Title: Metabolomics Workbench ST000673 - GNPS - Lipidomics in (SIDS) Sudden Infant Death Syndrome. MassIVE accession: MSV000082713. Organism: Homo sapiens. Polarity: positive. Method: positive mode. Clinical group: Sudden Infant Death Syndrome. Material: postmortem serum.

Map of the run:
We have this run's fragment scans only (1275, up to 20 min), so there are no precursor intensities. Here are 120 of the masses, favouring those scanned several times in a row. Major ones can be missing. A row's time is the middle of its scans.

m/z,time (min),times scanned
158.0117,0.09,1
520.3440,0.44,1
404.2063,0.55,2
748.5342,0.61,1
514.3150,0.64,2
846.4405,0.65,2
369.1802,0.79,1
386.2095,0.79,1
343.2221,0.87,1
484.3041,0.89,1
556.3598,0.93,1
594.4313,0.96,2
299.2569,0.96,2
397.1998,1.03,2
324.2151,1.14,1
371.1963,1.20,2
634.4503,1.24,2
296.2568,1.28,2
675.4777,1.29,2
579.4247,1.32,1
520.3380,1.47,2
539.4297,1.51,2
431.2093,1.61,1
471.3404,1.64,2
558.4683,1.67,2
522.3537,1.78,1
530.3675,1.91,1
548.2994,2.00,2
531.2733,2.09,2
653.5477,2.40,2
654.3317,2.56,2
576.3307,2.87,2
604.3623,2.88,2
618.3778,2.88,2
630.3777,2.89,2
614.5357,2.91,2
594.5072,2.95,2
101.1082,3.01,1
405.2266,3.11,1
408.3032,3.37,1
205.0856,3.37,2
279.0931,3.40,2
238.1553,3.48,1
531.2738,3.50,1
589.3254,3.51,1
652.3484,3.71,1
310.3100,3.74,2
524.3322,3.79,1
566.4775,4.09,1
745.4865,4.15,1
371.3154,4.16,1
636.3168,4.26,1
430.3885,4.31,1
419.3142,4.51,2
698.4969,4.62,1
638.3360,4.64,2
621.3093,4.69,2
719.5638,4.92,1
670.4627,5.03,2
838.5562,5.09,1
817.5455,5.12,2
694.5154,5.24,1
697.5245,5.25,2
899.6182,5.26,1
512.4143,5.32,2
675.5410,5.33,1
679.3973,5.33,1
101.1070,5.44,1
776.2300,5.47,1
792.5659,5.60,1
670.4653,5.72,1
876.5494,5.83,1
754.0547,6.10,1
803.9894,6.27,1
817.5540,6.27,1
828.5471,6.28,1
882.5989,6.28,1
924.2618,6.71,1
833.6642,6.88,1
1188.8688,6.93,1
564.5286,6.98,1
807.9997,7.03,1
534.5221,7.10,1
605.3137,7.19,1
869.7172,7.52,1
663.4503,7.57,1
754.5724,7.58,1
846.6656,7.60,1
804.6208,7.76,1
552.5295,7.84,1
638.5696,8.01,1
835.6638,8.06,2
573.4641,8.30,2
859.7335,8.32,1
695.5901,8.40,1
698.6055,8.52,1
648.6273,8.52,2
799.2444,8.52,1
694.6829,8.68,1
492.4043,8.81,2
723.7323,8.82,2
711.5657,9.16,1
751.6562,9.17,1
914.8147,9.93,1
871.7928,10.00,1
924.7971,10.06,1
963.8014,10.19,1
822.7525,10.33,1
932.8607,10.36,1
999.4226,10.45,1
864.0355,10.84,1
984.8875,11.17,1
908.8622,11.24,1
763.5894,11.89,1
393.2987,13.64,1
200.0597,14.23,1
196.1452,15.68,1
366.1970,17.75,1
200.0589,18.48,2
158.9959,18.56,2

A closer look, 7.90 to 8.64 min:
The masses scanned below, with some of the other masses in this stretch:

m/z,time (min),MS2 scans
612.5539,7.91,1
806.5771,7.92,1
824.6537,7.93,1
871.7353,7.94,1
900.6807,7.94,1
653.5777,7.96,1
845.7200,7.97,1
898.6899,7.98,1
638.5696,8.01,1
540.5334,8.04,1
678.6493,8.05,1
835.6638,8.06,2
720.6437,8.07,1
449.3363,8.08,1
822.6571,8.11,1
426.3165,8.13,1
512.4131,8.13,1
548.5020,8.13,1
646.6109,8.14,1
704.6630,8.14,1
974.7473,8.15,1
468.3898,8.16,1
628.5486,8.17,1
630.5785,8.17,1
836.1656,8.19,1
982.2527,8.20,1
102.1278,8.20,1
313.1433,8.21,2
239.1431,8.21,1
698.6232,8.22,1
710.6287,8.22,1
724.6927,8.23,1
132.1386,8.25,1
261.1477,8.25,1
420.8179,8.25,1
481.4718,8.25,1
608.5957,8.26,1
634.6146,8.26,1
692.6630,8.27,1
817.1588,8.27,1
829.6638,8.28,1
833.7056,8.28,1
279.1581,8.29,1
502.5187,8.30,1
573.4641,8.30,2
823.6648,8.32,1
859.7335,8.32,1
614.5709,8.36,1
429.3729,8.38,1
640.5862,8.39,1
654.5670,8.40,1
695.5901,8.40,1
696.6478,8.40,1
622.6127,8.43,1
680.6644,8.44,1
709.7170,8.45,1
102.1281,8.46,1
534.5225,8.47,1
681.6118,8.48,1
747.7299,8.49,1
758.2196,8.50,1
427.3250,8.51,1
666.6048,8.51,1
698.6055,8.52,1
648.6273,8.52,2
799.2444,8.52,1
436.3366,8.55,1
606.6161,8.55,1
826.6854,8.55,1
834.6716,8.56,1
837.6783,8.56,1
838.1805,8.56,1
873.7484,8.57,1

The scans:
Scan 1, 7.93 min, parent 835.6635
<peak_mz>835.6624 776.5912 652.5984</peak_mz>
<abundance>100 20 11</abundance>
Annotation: C47H93N2NaO6P+; most likely C47H93N2O6P as [M+Na]+. No structure assigned.
Peaks: 835.6624: precursor; 776.5912: C44H84NNaO6P+ (loss of C3H9N)

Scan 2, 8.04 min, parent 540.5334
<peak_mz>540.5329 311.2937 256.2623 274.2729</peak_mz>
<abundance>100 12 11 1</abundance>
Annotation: C34H70NO3+; most likely C34H69NO3 as [M+H]+. No structure assigned.
Peaks: 540.5329: precursor; 311.2937: C20H39O2+; 274.2729: C16H36NO2+; 256.2623: C16H34NO+

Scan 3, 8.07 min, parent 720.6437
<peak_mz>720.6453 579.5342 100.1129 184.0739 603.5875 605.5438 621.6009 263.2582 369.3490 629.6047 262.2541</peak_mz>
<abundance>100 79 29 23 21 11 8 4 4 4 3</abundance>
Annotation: Tentative composition C45H86NO5+.
Peaks: 720.6453: precursor; 629.6047: C39H81O5+ (loss of C6H5N); 621.6009: C44H77O+; 603.5875: C44H75+; 579.5342: C37H71O4+; 369.3490: C27H45+; 262.2541: C18H32N+; 100.1129: C6H14N+
Chance of each structure for C45H85NO5 [M+H]+: CCCCCCCCC=CCCCCCCCC(=O)OCC(COCCN(CC)CC)OC(=O)CCCCCCCC=CCCCCCCCC, p=0.25; none of these, p=0.75

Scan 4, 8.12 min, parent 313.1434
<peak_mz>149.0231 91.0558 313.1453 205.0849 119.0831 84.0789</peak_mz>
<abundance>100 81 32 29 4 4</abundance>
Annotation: Tentatively Benzyl butyl phthalate, CCCCOC(=O)c1ccccc1C(=O)OCc1ccccc1 or a related isomer (C19H20O4, [M+H]+). The call may need more than this one scan.
Peaks: 313.1453: precursor; 205.0849: C12H13O3+; 149.0231: C8H5O3+

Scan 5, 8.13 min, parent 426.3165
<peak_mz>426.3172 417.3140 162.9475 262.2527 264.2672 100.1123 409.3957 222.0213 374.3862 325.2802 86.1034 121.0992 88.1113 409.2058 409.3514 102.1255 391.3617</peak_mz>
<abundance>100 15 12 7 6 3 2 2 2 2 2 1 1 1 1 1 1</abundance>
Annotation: Low-mass fragments fit 100.1123 C6H14N+, 88.1113 C5H14N+. No confident formula. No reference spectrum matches.

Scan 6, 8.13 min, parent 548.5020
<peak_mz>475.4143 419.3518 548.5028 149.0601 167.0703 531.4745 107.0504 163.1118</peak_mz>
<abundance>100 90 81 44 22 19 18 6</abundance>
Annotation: Ion formula C35H66NO3+; adduct and structure open. Likely class: Fatty Acyls.
Peaks: 548.5028: precursor; 531.4745: C35H63O3+ (loss of NH3); 475.4143: C31H55O3+ (loss of C4H11N); 419.3518: C27H47O3+; 167.0703: C9H11O3+; 163.1118: C11H15O+; 149.0601: C9H9O2+

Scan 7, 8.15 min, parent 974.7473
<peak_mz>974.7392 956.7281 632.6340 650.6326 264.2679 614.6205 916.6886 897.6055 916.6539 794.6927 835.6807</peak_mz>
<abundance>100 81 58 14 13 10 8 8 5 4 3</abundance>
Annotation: C54H103NO13, [M+H]+: Hex2Cer 18:1;O2/24:0 or an isomer (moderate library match). Double-bond positions are not determined.
Peaks: 974.7392: precursor; 632.6340: C42H82NO2+; 614.6205: C42H80NO+; 264.2679: C18H34N+

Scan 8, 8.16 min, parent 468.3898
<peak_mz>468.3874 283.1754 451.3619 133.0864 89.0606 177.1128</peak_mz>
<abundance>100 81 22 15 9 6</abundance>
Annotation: Tentatively Hexaethylene glycol monododecyl ether, CCCCCCCCCCCCOCCOCCOCCOCCOCCOCCO or a related isomer (C24H50O7, [M+NH4]+).
Peaks: 468.3874: precursor; 451.3619: C24H51O7+ (loss of NH3); 283.1754: C12H27O7+
Chance of each structure for C24H50O7 [M+NH4]+: Hexaethylene glycol monododecyl ether, CCCCCCCCCCCCOCCOCCOCCOCCOCCOCCO, p=0.27; CCCCCCCCCCC(C)OCCOCCOCCOCCOCCOCCO (in silico), p=0.04; CCCCCCCC(CCCC)OCCOCCOCCOCCOCCOCCO, p=0.03; none of these, p=0.66

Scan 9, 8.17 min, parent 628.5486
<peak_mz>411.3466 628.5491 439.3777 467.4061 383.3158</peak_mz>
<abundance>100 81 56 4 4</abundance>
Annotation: Level 3: TG 34:0 | C37H70O6 | [M+NH4]+.
Peaks: 628.5491: precursor; 467.4061: C29H55O4+; 439.3777: C27H51O4+; 411.3466: C25H47O4+; 383.3158: C23H43O4+

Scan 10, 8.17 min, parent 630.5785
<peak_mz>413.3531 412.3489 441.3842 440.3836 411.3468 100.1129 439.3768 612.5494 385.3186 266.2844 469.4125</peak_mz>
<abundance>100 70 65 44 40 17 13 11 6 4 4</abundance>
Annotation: Tentative composition C39H77NNaO3+. This ion alone may not settle the call.

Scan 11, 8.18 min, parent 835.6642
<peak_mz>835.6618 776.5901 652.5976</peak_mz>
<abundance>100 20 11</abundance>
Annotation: C47H93N2NaO6P+; most likely C47H93N2O6P as [M+Na]+. No structure assigned.
Peaks: 835.6618: precursor; 776.5901: C44H84NNaO6P+ (loss of C3H9N)

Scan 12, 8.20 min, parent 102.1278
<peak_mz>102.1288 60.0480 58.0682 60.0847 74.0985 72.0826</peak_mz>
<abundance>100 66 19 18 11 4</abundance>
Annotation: Tentative composition C6H16N+. Possibly formed in the source. Much of the strong signal is not assigned to this ion.

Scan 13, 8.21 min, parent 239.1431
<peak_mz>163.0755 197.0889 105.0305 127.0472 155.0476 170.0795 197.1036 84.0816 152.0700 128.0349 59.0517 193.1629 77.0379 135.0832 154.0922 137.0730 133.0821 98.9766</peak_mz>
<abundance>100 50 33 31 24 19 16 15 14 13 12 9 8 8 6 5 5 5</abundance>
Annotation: No confident formula. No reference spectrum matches.

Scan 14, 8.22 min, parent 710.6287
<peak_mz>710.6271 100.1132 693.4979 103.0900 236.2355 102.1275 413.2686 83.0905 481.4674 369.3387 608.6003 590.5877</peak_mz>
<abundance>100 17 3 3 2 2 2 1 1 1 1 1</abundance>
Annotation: Formula candidates: C43H84NO6+, score 0.52. If C43H84NO6+: assigned ions: 608.6003 C39H78NO3+, 590.5877 C39H76NO2+, 236.2355 C16H30N+. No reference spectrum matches.

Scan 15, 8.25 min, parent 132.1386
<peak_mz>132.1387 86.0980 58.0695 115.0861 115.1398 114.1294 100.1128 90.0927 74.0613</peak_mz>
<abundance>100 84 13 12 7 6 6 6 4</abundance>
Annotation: Tentative composition C7H18NO+. The call may need more than this one scan. Much of the strong signal is not assigned to this ion.

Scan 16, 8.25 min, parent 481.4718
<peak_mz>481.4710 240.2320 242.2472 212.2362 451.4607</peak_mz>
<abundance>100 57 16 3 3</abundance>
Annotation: Formula candidates: C30H61N2O2+, score 0.87. The first would be C30H60N2O2 as [M+H]+. If C30H61N2O2+: fragments: 451.4607 C29H59N2O+, 242.2472 C15H32NO+, 240.2320 C15H30NO+, 212.2362 C14H30N+. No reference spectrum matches.

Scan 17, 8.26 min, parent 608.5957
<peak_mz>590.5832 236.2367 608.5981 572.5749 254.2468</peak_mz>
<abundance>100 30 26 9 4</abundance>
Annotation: A weak lead: Cer 39:1;O2, C39H77NO3, [M+H]+.
Peaks: 608.5981: precursor; 590.5832: C39H76NO2+ (loss of H2O); 572.5749: C39H74NO+ (loss of 2 H2O); 254.2468: C16H32NO+; 236.2367: C16H30N+

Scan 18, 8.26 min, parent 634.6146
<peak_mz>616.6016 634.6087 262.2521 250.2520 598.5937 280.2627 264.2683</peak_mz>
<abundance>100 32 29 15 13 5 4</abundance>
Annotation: C41H80NO3+; most likely C41H79NO3 as [M+H]+. No structure assigned.
Peaks: 634.6087: precursor; 616.6016: C41H78NO2+ (loss of H2O); 598.5937: C41H76NO+ (loss of 2 H2O); 280.2627: C18H34NO+; 264.2683: C18H34N+; 262.2521: C18H32N+; 250.2520: C17H32N+

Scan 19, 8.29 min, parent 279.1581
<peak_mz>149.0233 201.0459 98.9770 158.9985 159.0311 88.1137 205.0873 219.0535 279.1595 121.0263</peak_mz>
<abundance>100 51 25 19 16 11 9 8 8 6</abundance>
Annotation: Likely calcium adduct ion: CaC10H27N2O4+.

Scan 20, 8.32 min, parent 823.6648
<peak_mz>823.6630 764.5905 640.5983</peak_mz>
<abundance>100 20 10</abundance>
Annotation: Lipid SM 41:1;O2 (C46H93N2O6P, [M+Na]+); chains and positions are not fixed.
Peaks: 823.6630: precursor; 764.5905: C43H84NNaO6P+ (loss of C3H9N)

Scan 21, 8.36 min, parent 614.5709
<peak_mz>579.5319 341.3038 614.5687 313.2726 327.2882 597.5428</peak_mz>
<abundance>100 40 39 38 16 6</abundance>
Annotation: Fragments are those of a diacylglycerol. Mass fits DG 34:0, C37H72O5, as [M+NH4]+. Only the total of carbons and double bonds is known.
Peaks: 614.5687: precursor; 597.5428: C37H73O5+ (loss of NH3); 579.5319: C37H71O4+ (loss of H2O + NH3); 341.3038: C21H41O3+; 327.2882: C20H39O3+; 313.2726: C19H37O3+

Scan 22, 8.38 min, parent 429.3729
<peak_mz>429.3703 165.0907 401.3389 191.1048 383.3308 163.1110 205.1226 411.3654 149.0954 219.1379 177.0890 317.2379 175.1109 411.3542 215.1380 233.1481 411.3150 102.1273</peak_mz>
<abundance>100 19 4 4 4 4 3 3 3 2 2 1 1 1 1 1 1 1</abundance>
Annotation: Ion formula C29H49O2+; adduct and structure open.
Peaks: 429.3703: precursor; 401.3389: C27H45O2+ (loss of C2H4); 383.3308: C27H43O+ (loss of C2H6O); 219.1379: C14H19O2+; 205.1226: C13H17O2+; 175.1109: C12H15O+; 165.0907: C10H13O2+; 163.1110: C11H15O+; 149.0954: C10H13O+

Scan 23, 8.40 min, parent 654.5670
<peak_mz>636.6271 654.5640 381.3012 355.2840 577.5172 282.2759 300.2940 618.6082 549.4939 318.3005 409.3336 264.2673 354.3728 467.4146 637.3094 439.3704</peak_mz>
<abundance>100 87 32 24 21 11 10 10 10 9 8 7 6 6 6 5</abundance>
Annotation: Tentative composition C39H76NO6+.

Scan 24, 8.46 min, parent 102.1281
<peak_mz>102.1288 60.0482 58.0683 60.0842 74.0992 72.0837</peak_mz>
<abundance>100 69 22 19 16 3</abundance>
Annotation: Tentative composition C6H16N+. Much of the strong signal is not assigned to this ion.

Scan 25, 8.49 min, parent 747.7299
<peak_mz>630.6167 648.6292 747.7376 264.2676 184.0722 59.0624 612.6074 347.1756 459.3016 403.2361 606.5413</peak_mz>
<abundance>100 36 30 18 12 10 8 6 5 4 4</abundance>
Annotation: A weak lead: Cer 48:3;O2, C48H91NO3, [M+NH4]+.
Peaks: 747.7376: precursor; 648.6292: C42H82NO3+ (loss of C6H13N); 630.6167: C42H80NO2+; 264.2676: C18H34N+

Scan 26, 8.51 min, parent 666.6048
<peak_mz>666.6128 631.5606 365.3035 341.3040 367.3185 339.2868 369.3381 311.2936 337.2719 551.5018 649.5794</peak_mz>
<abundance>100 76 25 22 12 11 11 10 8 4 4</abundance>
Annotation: DG 38:2, C41H76O5, [M+NH4]+; diacylglycerol by its class-specific fragments.
Peaks: 649.5794: C41H77O5+ (loss of NH3); 551.5018: C35H67O4+; 369.3381: C23H45O3+; 367.3185: C23H43O3+; 365.3035: C23H41O3+; 341.3040: C21H41O3+; 337.2719: C21H37O3+; 311.2936: C20H39O2+

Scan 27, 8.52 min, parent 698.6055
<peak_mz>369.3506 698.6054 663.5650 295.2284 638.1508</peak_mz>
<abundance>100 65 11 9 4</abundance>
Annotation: C45H80NO4+; most likely C45H76O4 as [M+NH4]+. No structure assigned. Likely class: Steroids and steroid derivatives.
Peaks: 698.6054: precursor; 369.3506: C27H45+; 295.2284: C18H31O3+

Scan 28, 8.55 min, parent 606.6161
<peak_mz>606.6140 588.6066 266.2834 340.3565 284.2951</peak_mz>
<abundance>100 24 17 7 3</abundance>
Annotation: Ion formula C40H80NO2+; adduct and structure open. Likely class: Sphingolipids.
Peaks: 606.6140: precursor; 588.6066: C40H78NO+ (loss of H2O); 340.3565: C22H46NO+; 284.2951: C18H38NO+; 266.2834: C18H36N+
Chance of each structure for C40H79NO2 [M+H]+: N-[(E,2S,3R)-3-hydroxyoctadec-4-en-2-yl]docosanamide, CCCCCCCCCCCCCC=CC(O)C(C)NC(=O)CCCCCCCCCCCCCCCCCCCCC, p=0.43; CCCCCCCCCCCCCC=CC(O)CCNC(=O)CCCCCCCCCCCCCCCCCCCCC (in silico), p=0.03; CCCCCCCCCCCCCC=CCC(CO)NC(=O)CCCCCCCCCCCCCCCCCCCCC (in silico), p=0.03; none of these, p=0.51

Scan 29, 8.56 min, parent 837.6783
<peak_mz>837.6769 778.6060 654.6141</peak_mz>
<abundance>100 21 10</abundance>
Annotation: Lipid SM 42:1;O2 (C47H95N2O6P, [M+Na]+); chains and positions are not fixed.
Peaks: 837.6769: precursor; 778.6060: C44H86NNaO6P+ (loss of C3H9N)

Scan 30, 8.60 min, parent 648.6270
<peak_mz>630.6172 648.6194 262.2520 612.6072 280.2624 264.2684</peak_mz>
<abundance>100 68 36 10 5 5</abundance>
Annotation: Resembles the [M+H]+ spectrum of Cer 42:0;O2 (m/z 652.6602); the precursor differs by -H4. Likely C42H81NO3, observed as [M+H]+. Likely change: four fewer hydrogens (two more double bonds or rings). The scaffold is a hypothesis.
Peaks: 630.6172: C42H80NO2+ (loss of H2O); 612.6072: C42H78NO+ (loss of 2 H2O); 280.2624: C18H34NO+; 264.2684: C18H34N+; 262.2520: C18H32N+

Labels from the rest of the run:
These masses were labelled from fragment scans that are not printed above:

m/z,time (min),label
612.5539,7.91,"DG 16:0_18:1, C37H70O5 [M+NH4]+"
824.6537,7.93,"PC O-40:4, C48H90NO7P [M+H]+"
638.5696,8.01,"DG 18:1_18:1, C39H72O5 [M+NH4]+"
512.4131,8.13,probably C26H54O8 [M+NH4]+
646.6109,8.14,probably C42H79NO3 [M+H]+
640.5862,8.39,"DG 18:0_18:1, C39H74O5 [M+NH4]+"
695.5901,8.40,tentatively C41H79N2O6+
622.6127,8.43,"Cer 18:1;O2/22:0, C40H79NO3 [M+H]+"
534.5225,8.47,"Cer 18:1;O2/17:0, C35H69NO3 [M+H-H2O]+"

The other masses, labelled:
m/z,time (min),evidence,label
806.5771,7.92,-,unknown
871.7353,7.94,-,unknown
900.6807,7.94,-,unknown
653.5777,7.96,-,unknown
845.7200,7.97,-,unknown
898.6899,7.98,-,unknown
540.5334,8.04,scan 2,probably C34H69NO3 [M+H]+
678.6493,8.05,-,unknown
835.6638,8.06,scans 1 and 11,probably C47H93N2O6P [M+Na]+
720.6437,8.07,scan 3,tentatively C45H86NO5+
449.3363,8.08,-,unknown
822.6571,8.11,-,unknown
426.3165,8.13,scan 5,unknown
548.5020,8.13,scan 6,C35H66NO3+
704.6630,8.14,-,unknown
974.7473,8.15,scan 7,"tentatively Hex2Cer 18:1;O2/24:0 or an isomer, C54H103NO13 [M+H]+"
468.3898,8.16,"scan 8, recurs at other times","tentatively Hexaethylene glycol monododecyl ether or an isomer, C24H50O7 [M+NH4]+, usually a lab contaminant (perhaps background, or a peak's tail)"
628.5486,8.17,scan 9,"TG 34:0, C37H70O6 [M+NH4]+"
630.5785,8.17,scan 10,tentatively C39H77NNaO3+
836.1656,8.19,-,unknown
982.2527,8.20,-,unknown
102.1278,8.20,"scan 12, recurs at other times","tentatively C6H16N+ (the spectrum may be mixed) (perhaps background, or a peak's tail)"
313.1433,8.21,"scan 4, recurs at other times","tentatively Benzyl butyl phthalate or an isomer, C19H20O4 [M+H]+, usually a lab contaminant (perhaps background, or a peak's tail)"
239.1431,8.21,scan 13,unknown
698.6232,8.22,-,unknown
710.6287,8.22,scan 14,unknown
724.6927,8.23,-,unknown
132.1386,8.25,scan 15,tentatively C7H18NO+ (the spectrum may be mixed)
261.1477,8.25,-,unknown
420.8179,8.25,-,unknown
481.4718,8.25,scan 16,unknown
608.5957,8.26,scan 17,"tentatively Cer 39:1;O2, C39H77NO3 [M+H]+"
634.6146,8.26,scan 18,probably C41H79NO3 [M+H]+
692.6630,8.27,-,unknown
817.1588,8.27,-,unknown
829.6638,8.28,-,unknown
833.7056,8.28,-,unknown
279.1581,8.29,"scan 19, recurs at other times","probably a calcium adduct ion (perhaps background, or a peak's tail)"
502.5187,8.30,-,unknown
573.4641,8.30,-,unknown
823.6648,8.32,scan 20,"SM 41:1;O2, C46H93N2O6P [M+Na]+"
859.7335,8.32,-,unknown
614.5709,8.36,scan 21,"DG 34:0, C37H72O5 [M+NH4]+"
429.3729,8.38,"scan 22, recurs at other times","C29H49O2+ (perhaps background, or a peak's tail)"
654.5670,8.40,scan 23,tentatively C39H76NO6+
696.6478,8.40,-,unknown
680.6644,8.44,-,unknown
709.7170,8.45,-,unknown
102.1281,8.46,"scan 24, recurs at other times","tentatively C6H16N+ (the spectrum may be mixed) (perhaps background, or a peak's tail)"
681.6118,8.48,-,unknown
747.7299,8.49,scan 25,"tentatively Cer 48:3;O2, C48H91NO3 [M+NH4]+"
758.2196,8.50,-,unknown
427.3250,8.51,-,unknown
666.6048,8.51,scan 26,"DG 38:2, C41H76O5 [M+NH4]+"
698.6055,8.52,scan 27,probably C45H76O4 [M+NH4]+
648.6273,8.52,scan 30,probably C42H81NO3 [M+H]+
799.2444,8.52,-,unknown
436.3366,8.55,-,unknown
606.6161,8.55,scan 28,C40H80NO2+
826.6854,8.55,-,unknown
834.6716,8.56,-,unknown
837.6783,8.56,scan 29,"SM 42:1;O2, C47H95N2O6P [M+Na]+"
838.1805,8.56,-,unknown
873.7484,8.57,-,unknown